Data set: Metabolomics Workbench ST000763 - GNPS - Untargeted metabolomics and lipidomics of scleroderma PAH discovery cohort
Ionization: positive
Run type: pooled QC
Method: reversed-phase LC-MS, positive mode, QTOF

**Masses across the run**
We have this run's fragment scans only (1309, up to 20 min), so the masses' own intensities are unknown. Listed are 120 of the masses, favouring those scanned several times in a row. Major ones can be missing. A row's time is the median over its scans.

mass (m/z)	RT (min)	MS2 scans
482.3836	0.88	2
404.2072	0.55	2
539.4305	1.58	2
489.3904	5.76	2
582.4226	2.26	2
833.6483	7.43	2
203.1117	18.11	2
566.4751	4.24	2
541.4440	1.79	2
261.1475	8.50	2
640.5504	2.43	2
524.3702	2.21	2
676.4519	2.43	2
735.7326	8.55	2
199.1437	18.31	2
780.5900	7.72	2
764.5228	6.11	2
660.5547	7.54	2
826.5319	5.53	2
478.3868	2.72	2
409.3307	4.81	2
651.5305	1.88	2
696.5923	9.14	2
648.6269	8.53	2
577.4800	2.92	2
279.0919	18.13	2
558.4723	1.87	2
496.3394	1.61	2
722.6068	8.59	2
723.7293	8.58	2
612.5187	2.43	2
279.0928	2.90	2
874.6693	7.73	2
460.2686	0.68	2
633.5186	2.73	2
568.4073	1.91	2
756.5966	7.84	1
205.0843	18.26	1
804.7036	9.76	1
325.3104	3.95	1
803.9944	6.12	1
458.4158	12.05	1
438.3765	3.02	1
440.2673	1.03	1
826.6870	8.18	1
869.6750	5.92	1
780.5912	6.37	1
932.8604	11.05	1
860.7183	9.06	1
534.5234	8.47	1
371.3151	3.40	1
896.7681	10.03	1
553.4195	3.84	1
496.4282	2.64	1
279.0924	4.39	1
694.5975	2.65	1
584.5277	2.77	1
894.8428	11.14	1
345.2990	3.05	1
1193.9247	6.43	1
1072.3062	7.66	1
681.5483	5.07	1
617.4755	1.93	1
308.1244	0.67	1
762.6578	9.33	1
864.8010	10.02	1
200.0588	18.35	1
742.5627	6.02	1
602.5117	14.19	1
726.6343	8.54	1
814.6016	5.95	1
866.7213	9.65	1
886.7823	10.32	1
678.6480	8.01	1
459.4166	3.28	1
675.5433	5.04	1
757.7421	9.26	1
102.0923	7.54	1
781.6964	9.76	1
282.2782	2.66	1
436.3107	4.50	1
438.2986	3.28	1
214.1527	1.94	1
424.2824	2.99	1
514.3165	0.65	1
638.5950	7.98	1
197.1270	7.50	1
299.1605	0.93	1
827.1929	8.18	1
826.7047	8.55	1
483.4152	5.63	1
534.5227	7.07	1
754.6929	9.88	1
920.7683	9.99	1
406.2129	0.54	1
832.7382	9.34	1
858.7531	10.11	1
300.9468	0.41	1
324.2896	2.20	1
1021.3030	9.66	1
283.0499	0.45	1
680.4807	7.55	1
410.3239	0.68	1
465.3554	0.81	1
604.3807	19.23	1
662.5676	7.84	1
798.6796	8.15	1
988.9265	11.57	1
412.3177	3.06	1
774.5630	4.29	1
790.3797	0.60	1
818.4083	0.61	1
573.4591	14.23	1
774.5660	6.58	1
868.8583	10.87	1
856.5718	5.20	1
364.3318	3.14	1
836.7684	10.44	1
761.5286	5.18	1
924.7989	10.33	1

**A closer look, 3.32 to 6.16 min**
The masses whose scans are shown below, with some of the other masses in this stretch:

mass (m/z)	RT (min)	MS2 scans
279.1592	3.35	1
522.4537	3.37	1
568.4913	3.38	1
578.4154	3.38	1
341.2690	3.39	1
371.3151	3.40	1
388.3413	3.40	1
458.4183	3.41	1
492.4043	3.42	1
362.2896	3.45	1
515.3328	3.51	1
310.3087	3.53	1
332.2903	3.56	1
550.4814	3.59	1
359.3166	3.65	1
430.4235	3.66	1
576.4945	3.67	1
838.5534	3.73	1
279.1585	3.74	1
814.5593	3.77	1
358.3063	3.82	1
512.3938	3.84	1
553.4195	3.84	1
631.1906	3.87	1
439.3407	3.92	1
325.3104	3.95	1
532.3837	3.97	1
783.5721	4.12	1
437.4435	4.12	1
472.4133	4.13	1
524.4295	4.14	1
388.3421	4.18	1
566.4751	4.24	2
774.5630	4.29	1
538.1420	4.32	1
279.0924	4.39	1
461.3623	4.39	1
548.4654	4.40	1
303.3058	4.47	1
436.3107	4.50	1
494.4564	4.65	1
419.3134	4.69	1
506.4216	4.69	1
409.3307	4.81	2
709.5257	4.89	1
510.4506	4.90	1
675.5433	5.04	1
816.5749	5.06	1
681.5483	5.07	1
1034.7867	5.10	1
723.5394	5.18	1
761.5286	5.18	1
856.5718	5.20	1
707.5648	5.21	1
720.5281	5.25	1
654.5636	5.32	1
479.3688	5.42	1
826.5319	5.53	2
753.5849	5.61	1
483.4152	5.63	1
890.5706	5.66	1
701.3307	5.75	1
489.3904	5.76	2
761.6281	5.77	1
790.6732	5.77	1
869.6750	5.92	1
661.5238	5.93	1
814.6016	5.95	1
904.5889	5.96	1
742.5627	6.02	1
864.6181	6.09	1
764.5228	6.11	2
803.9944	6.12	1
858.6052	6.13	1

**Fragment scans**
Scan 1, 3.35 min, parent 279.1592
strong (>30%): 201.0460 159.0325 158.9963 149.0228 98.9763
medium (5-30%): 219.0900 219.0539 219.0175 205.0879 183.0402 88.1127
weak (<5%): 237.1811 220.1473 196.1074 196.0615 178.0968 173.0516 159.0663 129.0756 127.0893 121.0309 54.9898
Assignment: Ion formula probably C16H23O4+. Possibly formed in the source. Much of the strong signal is not assigned to this ion.

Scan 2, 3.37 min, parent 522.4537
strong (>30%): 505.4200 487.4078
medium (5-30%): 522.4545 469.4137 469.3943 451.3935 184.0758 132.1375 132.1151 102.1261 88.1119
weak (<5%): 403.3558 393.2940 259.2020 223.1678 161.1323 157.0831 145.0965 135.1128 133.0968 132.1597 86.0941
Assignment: Ion formula probably C32H60NO4+. A better scan would help confirm this.

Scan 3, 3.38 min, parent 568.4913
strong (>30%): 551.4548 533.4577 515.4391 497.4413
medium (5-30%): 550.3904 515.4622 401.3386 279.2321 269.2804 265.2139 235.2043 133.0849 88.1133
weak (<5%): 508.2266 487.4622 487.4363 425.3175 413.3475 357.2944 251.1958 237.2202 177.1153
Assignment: Composition C34H66NO5+; not identified further. A better scan would help confirm this.
Fragment ions: m/z 533.4577 C34H61O4+ (H2O + NH3 lost) | m/z 487.4363 C29H59O5+ (C5H7N lost) | m/z 279.2321 C18H31O2+

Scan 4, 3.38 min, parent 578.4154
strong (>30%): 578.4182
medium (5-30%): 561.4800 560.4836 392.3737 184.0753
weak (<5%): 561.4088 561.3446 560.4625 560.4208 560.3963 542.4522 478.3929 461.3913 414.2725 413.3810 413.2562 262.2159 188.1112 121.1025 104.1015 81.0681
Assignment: C30H61NO7P+; most likely C30H60NO7P as [M+H]+. No structure assigned.

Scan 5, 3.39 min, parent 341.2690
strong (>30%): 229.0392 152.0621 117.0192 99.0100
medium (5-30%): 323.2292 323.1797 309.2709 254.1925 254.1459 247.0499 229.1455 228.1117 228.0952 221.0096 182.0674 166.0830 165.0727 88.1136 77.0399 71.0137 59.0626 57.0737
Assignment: Composition C20H37O4+; not identified further. A better scan would help confirm this.

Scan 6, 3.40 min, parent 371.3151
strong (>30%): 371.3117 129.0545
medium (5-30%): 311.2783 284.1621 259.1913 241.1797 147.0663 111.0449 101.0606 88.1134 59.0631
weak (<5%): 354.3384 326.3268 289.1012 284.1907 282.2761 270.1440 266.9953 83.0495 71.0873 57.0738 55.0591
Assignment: By mass alone: 111.0449 C6H7O2+, 101.0606 C5H9O2+, 83.0495 C5H7O+.

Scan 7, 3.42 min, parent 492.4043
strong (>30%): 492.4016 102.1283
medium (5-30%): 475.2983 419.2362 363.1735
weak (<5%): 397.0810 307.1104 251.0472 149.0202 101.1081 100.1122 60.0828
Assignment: Ion formula probably C28H55NNaO4+. Another ion of the same compound would help confirm this.
Fragment ions: m/z 492.4016 precursor | m/z 102.1283 C6H16N+

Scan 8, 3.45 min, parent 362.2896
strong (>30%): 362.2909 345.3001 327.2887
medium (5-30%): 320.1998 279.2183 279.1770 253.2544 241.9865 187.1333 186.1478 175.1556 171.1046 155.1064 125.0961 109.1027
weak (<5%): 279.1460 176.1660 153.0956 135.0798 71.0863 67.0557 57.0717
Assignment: By mass alone: 71.0863 C5H11+.

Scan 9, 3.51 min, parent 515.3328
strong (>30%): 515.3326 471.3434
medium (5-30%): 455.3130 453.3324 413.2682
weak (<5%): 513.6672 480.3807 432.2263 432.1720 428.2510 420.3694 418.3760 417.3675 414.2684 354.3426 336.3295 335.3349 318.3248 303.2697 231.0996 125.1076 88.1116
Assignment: Ion formula probably C29H48NaO6+.
Fragment ions: m/z 515.3326 precursor | m/z 471.3434 C28H48NaO4+ (CO2 lost) | m/z 455.3130 C27H44NaO4+ (C2H4O2 lost) | m/z 453.3324 C28H46NaO3+ (CH2O3 lost) | m/z 231.0996 C12H16NaO3+

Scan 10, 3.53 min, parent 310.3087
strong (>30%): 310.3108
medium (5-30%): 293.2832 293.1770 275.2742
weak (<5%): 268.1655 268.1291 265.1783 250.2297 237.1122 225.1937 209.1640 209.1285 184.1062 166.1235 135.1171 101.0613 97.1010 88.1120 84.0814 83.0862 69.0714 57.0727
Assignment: Composition C20H40NO+; not identified further.

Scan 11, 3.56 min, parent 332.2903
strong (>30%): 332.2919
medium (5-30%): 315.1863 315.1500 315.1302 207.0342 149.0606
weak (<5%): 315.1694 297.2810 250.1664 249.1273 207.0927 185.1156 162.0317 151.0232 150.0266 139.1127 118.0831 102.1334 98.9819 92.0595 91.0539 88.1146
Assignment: Ion formula probably C20H39NNaO+. Another ion of the same compound would help confirm this.

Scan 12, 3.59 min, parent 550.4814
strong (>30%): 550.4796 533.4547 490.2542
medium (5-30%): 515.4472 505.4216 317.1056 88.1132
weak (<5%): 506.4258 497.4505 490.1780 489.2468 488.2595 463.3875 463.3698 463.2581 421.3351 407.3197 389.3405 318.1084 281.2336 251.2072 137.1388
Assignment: C34H64NO4+; most likely C34H60O4 as [M+NH4]+. No structure assigned. Class: Fatty Acyls. A better scan would help confirm this.
Fragment ions: m/z 550.4796 precursor | m/z 533.4547 C34H61O4+ (NH3 lost) | m/z 515.4472 C34H59O3+ (H2O + NH3 lost)

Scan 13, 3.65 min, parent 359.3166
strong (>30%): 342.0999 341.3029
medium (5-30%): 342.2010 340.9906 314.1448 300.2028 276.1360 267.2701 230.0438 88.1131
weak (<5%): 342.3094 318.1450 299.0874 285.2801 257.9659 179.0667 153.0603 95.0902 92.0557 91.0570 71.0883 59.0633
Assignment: Composition C21H43O4+; not identified further. A better scan would help confirm this.

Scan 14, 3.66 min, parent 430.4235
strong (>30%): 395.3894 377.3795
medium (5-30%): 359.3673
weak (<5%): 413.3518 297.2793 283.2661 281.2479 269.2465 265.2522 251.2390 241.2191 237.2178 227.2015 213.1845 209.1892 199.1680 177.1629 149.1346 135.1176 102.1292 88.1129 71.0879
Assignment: C26H56NO3+; most likely C26H52O3 as [M+NH4]+. No structure assigned. Class: Fatty Acyls.
Fragment ions: m/z 395.3894 C26H51O2+ (H2O + NH3 lost) | m/z 377.3795 C26H49O+ (2 H2O + NH3 lost) | m/z 359.3673 C26H47+
Possible structures for C26H52O3 [M+NH4]+ (probability): 16-hydroxyhexacosanoic acid, CCCCCCCCCCC(O)CCCCCCCCCCCCCCC(=O)O (0.05) | 17-hydroxyhexacosanoic acid, CCCCCCCCCC(O)CCCCCCCCCCCCCCCC(=O)O (0.04) | 15-hydroxyhexacosanoic acid, CCCCCCCCCCCC(O)CCCCCCCCCCCCCC(=O)O (0.04) | 14-hydroxyhexacosanoic acid, CCCCCCCCCCCCC(O)CCCCCCCCCCCCC(=O)O (0.04) | 20-hydroxyhexacosanoic acid, CCCCCCC(O)CCCCCCCCCCCCCCCCCCC(=O)O (0.04) | none of these (0.79)

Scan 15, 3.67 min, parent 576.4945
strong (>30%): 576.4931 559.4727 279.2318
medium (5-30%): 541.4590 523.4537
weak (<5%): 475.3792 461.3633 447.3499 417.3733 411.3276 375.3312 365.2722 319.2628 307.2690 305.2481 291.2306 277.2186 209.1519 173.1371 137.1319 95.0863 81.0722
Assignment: Precursor loses H2O + NH3 to 541.4590. Formula candidates: C36H66NO4+, score 0.30.

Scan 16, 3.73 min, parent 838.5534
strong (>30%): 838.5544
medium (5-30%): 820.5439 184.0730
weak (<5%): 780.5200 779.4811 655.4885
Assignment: C46H81NO10P+; most likely C46H80NO10P as [M+H]+. No structure assigned. Class: Glycerophospholipids.
Fragment ions: m/z 838.5544 precursor | m/z 780.5200 C43H75NO9P+ (C3H6O lost) | m/z 184.0730 C5H15NO4P+

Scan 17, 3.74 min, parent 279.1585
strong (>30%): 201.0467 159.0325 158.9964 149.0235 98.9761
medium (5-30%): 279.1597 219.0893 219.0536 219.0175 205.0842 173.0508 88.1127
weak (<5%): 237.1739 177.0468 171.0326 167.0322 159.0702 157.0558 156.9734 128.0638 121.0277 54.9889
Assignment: Likely calcium adduct ion: CaC10H27N2O4+.

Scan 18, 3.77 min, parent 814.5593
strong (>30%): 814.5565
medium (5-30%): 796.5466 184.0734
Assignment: C44H81NO10P+; most likely C44H80NO10P as [M+H]+. No structure assigned. Class: Glycerophospholipids.
Fragment ions: m/z 814.5565 precursor | m/z 796.5466 C44H79NO9P+ (H2O lost) | m/z 184.0734 C5H15NO4P+

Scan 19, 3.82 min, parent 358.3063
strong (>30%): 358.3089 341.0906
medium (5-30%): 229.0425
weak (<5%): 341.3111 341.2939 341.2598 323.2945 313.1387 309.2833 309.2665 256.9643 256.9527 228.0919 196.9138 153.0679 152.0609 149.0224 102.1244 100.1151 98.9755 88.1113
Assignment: Composition C22H41NNaO+; not identified further. Another ion of the same compound would help confirm this.

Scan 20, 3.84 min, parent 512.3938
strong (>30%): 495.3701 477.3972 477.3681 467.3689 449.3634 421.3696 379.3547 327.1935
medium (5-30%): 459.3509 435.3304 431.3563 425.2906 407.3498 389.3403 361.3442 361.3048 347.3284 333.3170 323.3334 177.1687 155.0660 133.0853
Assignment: Ion formula probably C29H54NO6+. A better scan would help confirm this.

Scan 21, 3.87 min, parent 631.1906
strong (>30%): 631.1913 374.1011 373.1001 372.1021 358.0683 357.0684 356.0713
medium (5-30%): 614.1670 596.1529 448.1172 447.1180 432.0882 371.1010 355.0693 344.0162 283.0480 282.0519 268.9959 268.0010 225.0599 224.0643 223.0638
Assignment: Precursor loses NH3 to 614.1670, H2O + NH3 to 596.1529.

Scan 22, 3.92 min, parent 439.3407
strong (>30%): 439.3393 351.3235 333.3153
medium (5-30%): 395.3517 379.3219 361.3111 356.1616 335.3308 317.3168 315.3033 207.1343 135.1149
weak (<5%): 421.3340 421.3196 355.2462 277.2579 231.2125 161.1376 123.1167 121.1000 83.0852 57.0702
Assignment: C26H47O5+; most likely C26H46O5 as [M+H]+. No structure assigned.
Fragment ions: m/z 439.3393 precursor | m/z 421.3340 C26H45O4+ (H2O lost) | m/z 395.3517 C25H47O3+ (CO2 lost) | m/z 379.3219 C24H43O3+ (C2H4O2 lost) | m/z 361.3111 C24H41O2+ (C2H6O3 lost) | m/z 355.2462 C20H35O5+ (C6H12 lost) | m/z 335.3308 C23H43O+ (C3H4O4 lost) | m/z 333.3153 C23H41O+ (C3H6O4 lost) | m/z 315.3033 C23H39+ (C3H8O5 lost) | m/z 123.1167 C9H15+ | m/z 83.0852 C6H11+ | m/z 57.0702 C4H9+
Possible structures for C26H46O5 [M+H]+ (probability): CCCCCCCCCCCCCCCCCC=C1CC(CO)(COC(C)=O)OC1=O (0.46) | none of these (0.54)

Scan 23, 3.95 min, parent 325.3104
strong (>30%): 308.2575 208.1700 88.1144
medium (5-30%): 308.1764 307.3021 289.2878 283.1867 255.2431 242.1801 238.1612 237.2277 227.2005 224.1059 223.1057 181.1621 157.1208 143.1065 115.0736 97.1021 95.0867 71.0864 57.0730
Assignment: Ion formula probably C21H41O2+.

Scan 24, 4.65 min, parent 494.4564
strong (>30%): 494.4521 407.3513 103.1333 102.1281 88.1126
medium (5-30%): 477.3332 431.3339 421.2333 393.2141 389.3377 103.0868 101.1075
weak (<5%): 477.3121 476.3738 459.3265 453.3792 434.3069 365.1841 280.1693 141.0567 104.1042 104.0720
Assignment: Formula candidates: C31H60NO3+, score 0.71. If C31H60NO3+: fragment formulas: 407.3513 C26H47O3+, 102.1281 C6H16N+, 88.1126 C5H14N+.

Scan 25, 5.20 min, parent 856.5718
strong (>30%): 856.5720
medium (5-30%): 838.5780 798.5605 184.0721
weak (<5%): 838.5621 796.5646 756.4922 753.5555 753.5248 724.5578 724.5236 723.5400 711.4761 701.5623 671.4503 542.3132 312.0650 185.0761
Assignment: Ion formula probably C46H83NO11P+. A better scan would help confirm this.
Fragment ions: m/z 856.5720 precursor | m/z 838.5621 C46H81NO10P+ (H2O lost) | m/z 798.5605 C44H81NO9P+ (C2H2O2 lost) | m/z 756.4922 C41H73O10P+• | m/z 753.5248 C39H78O11P+ (C7H5N lost) | m/z 711.4761 C43H68O6P+ | m/z 701.5623 C44H78O4P+ (C2H5NO7 lost)
Possible structures for C46H82NO11P [M+H]+ (probability): CCCCCCCCC=CCCCCCCCC(=O)OCC(COP(=O)([O-])OCC[N+](C)(C)C)OC(=O)CCCC=CCC1C2CC(OO2)C1C=CC(O)CCCCC (0.07) | CCC=CCC(O)C=CC1C2CC(OO2)C1CC=CCCCC(=O)OC(COC(=O)CCCCCCCCCCCCCCCCC)COP(=O)([O-])OCC[N+](C)(C)C (0.03) | none of these (0.90)

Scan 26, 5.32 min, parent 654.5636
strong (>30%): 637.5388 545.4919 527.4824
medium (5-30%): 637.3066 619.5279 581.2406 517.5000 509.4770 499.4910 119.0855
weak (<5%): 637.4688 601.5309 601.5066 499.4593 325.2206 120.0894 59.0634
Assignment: Precursor loses NH3 to 637.5388, H2O + NH3 to 619.5279. By mass alone: 119.0855 C9H11+.

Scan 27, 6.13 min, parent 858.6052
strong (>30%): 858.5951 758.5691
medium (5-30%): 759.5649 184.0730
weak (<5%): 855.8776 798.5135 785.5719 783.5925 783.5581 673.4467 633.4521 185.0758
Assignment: C50H85NO8P+; most likely C50H84NO8P as [M+H]+. No structure assigned. Class: Glycerophospholipids.
Fragment ions: m/z 858.5951 precursor | m/z 184.0730 C5H15NO4P+

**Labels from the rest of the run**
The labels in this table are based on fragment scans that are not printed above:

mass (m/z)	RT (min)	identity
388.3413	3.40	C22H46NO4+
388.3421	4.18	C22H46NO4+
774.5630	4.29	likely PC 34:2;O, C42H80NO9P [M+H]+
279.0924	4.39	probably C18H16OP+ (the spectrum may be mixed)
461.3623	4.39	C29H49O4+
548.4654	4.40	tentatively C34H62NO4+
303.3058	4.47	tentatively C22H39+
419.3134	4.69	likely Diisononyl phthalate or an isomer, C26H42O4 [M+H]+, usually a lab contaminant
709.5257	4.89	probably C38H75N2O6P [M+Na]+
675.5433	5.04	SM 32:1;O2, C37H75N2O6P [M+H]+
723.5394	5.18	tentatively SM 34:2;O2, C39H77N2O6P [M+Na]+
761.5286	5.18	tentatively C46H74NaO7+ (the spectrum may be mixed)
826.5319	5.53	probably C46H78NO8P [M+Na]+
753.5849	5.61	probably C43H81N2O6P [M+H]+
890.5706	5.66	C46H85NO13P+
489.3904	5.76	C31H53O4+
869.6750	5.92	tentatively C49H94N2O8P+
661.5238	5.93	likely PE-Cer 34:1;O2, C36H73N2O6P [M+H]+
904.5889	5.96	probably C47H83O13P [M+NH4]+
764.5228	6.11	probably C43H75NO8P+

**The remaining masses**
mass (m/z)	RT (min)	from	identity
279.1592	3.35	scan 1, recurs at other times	tentatively C16H23O4+ (the spectrum may be mixed) (perhaps background, or a peak's tail)
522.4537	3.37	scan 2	tentatively C32H60NO4+
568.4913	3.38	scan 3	probably C34H66NO5+
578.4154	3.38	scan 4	probably C30H60NO7P [M+H]+
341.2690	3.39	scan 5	probably C20H37O4+
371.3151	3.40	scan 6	unassigned
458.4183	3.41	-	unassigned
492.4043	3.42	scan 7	tentatively C28H55NNaO4+
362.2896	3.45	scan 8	unassigned
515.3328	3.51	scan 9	tentatively C29H48NaO6+
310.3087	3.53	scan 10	probably C20H40NO+
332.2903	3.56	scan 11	tentatively C20H39NNaO+
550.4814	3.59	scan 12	probably C34H60O4 [M+NH4]+
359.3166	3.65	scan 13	probably C21H43O4+
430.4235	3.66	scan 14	probably C26H52O3 [M+NH4]+
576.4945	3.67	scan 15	unassigned
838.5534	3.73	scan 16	probably C46H80NO10P [M+H]+
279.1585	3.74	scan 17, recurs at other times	probably a calcium adduct ion (perhaps background, or a peak's tail)
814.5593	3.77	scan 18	probably C44H80NO10P [M+H]+
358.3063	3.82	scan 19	probably C22H41NNaO+
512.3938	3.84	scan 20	tentatively C29H54NO6+
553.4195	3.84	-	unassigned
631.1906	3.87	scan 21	unassigned
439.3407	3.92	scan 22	probably C26H46O5 [M+H]+
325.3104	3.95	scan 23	tentatively C21H41O2+
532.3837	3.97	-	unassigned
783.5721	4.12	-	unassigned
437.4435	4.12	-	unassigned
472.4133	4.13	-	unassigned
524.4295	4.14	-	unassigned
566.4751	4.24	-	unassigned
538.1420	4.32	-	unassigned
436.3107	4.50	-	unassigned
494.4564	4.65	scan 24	unassigned
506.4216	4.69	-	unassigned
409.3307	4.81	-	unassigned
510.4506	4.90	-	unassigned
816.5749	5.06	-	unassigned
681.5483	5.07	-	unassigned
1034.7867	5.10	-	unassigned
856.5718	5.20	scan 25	tentatively C46H83NO11P+
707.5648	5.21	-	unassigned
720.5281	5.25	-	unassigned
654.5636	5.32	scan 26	unassigned
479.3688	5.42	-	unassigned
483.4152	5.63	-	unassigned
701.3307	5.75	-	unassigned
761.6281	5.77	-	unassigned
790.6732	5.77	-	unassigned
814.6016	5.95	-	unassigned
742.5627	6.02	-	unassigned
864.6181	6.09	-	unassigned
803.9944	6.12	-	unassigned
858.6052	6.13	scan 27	probably C50H84NO8P [M+H]+